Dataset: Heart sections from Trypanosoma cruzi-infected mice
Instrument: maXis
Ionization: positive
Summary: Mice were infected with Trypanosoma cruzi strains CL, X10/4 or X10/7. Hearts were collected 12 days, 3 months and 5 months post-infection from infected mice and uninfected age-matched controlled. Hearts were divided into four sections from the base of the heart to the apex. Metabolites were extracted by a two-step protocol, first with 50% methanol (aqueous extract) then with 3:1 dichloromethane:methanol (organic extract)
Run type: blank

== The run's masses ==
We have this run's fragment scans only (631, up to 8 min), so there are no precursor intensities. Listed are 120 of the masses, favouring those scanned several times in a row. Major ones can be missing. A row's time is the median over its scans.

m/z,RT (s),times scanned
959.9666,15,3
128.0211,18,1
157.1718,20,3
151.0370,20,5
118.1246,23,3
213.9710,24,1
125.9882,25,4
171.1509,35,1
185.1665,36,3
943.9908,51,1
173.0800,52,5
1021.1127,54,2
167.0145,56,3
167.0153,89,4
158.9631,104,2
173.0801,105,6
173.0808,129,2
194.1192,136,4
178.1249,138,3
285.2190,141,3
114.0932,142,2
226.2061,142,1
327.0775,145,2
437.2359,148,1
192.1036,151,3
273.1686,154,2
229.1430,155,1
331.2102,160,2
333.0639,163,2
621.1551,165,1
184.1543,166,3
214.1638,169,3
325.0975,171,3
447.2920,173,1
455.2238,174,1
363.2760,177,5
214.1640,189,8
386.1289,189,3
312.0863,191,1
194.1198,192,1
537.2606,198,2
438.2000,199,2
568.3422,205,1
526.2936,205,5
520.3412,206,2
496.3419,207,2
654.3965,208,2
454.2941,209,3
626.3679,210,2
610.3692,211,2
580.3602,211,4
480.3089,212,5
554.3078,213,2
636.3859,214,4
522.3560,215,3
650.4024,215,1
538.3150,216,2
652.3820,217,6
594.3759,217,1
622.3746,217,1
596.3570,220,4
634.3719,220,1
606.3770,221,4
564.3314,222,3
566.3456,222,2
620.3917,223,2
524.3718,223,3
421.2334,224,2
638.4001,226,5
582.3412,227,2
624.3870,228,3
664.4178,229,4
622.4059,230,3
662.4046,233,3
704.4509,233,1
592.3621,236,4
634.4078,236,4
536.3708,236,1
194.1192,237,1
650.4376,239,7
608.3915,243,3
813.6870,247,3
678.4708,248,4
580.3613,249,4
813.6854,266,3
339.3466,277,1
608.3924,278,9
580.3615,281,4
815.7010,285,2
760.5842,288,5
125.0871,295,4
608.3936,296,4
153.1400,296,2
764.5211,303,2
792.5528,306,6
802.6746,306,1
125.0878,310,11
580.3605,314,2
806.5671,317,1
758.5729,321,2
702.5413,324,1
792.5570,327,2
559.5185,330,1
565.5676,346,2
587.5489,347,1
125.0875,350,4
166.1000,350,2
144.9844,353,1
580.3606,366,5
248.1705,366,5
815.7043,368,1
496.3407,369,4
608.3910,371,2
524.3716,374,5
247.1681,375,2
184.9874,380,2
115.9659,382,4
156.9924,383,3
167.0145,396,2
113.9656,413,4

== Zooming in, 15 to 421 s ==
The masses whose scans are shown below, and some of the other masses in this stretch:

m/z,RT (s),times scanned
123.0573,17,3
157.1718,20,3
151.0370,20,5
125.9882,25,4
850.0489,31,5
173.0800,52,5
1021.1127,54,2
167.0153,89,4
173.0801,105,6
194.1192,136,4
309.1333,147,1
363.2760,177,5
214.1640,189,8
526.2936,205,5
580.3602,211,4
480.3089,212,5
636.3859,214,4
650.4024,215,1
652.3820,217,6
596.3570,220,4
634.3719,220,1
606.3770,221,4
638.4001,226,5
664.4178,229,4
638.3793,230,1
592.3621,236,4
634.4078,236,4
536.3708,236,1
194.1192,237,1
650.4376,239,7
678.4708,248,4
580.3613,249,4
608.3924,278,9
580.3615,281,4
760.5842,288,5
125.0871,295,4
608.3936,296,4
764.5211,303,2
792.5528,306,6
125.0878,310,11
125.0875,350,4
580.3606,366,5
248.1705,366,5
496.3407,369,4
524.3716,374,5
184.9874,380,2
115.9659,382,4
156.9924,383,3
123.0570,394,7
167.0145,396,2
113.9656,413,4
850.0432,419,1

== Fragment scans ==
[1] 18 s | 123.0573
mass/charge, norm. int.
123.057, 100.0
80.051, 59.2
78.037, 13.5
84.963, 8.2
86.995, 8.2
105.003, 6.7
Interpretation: Neutral losses: HNCO to 80.051. Small ions: 80.051 C5H6N+. No confident formula. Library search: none.

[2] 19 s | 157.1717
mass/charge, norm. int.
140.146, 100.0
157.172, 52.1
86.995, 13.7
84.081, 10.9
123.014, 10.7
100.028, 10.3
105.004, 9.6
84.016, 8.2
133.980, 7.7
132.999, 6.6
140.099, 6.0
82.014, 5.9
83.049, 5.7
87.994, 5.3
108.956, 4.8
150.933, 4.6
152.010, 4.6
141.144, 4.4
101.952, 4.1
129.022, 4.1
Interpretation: Composition C9H21N2+; not identified further. This scan alone may not settle the call.

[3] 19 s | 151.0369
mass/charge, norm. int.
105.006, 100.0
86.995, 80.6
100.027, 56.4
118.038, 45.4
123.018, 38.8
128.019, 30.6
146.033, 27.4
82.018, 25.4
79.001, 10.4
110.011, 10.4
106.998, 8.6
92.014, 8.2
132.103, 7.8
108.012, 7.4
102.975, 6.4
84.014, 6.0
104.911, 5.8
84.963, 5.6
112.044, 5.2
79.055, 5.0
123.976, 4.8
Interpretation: Reads as magnesium adduct ion (MgC5H7N2O2+). Estimated probability 0.59.

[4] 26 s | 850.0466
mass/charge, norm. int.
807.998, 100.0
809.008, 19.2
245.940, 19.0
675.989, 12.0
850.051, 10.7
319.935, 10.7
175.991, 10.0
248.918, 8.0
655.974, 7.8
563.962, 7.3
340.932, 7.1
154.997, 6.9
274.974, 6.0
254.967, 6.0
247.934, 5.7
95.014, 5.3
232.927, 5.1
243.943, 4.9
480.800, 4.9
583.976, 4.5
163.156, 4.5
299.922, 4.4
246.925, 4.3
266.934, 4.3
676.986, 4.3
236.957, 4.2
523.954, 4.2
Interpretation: Neutral losses: C3H6 to 807.998. Small ions: 95.014 C5H3O2+. No confident formula. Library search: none.

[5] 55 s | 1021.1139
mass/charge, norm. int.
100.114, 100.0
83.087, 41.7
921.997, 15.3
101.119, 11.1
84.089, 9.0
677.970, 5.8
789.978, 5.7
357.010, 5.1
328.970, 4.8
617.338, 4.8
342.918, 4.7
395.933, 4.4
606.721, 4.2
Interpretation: Small ions: 100.114 C6H14N+, 83.087 C6H11+. No confident formula. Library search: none.

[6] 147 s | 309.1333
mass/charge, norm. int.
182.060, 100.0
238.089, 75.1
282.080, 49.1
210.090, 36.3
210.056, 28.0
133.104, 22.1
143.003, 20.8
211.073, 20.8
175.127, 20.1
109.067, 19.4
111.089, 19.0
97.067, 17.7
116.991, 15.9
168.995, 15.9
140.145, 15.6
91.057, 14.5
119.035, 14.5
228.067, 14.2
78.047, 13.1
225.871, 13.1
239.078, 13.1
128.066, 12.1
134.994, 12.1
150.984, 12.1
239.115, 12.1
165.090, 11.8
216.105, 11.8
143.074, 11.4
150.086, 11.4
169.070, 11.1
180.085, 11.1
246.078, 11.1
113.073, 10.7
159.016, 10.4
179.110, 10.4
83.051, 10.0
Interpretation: Small ions: 113.073 C5H9N2O+. No confident formula. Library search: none.

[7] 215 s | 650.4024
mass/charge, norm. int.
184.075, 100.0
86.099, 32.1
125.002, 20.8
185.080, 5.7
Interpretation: [M]+ of PC 24:2;O2, C32H61NO10P. Estimated probability 0.94.

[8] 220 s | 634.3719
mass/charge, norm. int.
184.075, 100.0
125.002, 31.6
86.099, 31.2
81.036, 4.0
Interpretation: Composition C31H57NO10P+; not identified further. Estimated probability 0.98. Class: Glycerophospholipids.

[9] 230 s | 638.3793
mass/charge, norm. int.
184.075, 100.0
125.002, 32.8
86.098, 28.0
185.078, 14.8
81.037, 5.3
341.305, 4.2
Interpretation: [M+H]+ of PC 26:6, C34H56NO8P (rule-based lipid annotation).
Peak assignments: m/z 341.305 C21H41O3+

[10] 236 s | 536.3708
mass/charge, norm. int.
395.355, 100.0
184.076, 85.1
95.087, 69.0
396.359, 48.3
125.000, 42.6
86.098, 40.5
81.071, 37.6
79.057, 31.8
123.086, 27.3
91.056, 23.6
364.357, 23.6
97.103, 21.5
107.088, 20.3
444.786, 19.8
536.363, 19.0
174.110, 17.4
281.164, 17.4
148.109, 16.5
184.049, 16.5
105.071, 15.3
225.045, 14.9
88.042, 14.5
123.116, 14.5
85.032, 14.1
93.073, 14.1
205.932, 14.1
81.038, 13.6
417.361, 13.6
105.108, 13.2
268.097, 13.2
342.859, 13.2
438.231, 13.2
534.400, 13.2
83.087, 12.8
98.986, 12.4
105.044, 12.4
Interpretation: Ion formula probably C27H55NO7P+. Estimated probability 0.51. Class: Glycerophospholipids.
Peak assignments: m/z 395.355 C25H47O3+ | m/z 364.357 C24H46NO+ | m/z 184.076 C12H10NO+ | m/z 123.116 C9H15+ | m/z 105.071 C8H9+ | m/z 97.103 C7H13+ | m/z 95.087 C7H11+ | m/z 91.056 C7H7+ | m/z 86.098 C5H12N+ | m/z 81.071 C6H9+

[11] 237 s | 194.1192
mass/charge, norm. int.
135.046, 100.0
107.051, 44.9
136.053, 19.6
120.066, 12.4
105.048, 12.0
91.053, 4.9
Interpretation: Ion formula probably C11H16NO2+. This scan alone may not settle the call. Estimated probability 0.81.
Peak assignments: m/z 135.046 C8H7O2+ | m/z 107.051 C7H7O+ | m/z 91.053 C7H7+

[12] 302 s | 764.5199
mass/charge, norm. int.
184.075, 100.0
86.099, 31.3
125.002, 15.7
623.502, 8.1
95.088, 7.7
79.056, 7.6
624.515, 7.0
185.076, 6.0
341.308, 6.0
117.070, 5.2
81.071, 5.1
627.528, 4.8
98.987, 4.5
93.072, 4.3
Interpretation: Ion formula probably C43H75NO8P+. Estimated probability 0.76.
Peak assignments: m/z 117.070 C9H9+ | m/z 81.071 C6H9+

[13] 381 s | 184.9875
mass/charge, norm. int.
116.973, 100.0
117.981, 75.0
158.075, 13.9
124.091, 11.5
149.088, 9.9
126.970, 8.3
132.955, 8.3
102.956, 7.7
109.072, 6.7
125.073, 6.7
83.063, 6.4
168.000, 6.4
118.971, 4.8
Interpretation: Reads as inorganic or metal-containing ion. This scan alone may not settle the call. Estimated probability 0.78.

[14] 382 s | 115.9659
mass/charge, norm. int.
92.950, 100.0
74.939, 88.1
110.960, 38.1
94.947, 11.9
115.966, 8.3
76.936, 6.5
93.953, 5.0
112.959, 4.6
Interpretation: Reads as inorganic or metal-containing ion. Estimated probability 0.80.

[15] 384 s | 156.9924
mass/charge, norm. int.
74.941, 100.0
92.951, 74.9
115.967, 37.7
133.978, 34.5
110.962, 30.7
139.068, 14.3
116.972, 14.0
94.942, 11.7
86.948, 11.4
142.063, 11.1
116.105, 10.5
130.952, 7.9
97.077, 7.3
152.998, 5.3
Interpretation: Reads as inorganic or metal-containing ion. Estimated probability 0.80.

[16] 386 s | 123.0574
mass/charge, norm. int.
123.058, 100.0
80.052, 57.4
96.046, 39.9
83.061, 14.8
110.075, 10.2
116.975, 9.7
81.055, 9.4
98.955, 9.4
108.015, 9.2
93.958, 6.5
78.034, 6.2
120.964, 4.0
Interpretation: Neutral losses: HCN to 96.046, HNCO to 80.052. Small ions: 96.046 C5H6NO+, 83.061 C4H7N2+. No confident formula. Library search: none.

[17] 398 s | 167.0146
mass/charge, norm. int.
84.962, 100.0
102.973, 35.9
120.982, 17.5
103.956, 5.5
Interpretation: Reads as inorganic or metal-containing ion. Estimated probability 0.80.

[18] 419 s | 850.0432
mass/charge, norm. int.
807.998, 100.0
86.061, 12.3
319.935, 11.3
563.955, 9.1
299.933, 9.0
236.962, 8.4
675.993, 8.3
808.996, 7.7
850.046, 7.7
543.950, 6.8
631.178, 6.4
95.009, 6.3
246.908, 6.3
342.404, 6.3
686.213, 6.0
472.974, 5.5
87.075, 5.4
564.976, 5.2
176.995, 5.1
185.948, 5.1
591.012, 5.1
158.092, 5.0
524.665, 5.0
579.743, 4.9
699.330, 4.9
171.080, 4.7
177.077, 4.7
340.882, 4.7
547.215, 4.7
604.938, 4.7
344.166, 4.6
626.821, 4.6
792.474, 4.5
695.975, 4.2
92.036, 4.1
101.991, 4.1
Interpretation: Neutral losses: C3H6 to 807.998. Small ions: 86.061 C4H8NO+. No confident formula. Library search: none.

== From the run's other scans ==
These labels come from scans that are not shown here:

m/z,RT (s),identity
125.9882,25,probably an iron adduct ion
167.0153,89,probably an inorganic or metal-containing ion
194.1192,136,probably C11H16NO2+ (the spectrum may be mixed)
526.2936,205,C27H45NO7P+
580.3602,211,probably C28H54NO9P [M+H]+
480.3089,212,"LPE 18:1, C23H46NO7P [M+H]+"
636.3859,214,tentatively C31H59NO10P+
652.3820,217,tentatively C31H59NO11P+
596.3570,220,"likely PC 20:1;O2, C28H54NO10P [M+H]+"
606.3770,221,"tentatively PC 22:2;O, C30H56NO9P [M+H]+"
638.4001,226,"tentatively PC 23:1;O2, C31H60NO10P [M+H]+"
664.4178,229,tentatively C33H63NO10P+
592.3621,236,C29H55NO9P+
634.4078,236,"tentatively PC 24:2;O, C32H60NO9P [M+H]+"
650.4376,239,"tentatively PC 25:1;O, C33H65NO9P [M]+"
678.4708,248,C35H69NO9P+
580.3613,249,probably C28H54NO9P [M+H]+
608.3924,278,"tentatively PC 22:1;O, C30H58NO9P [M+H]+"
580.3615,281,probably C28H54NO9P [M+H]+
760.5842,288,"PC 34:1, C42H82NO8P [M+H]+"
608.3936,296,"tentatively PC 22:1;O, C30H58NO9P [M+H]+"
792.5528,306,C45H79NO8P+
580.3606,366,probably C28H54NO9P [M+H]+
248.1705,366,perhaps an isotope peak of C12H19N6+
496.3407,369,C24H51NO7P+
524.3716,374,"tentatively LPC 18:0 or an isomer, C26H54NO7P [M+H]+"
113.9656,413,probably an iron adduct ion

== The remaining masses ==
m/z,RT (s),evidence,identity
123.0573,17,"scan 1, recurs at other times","unlabelled (perhaps background, or a peak's tail)"
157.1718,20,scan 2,probably C9H21N2+
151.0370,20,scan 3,probably a magnesium adduct ion
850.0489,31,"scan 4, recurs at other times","unlabelled (perhaps background, or a peak's tail)"
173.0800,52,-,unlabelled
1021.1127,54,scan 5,unlabelled
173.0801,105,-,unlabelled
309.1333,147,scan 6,unlabelled
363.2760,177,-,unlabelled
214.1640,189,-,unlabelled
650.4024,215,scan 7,"PC 24:2;O2, C32H61NO10P [M]+"
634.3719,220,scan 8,C31H57NO10P+
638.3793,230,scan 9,"PC 26:6, C34H56NO8P [M+H]+"
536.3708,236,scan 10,tentatively C27H55NO7P+
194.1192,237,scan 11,tentatively C11H16NO2+
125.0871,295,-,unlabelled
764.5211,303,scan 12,tentatively C43H75NO8P+
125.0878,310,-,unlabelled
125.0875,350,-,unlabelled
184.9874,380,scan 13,probably an inorganic or metal-containing ion
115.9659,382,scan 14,probably an inorganic or metal-containing ion
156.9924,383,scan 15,probably an inorganic or metal-containing ion
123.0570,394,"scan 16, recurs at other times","unlabelled (perhaps background, or a peak's tail)"
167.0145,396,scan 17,probably an inorganic or metal-containing ion
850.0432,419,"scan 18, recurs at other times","unlabelled (perhaps background, or a peak's tail)"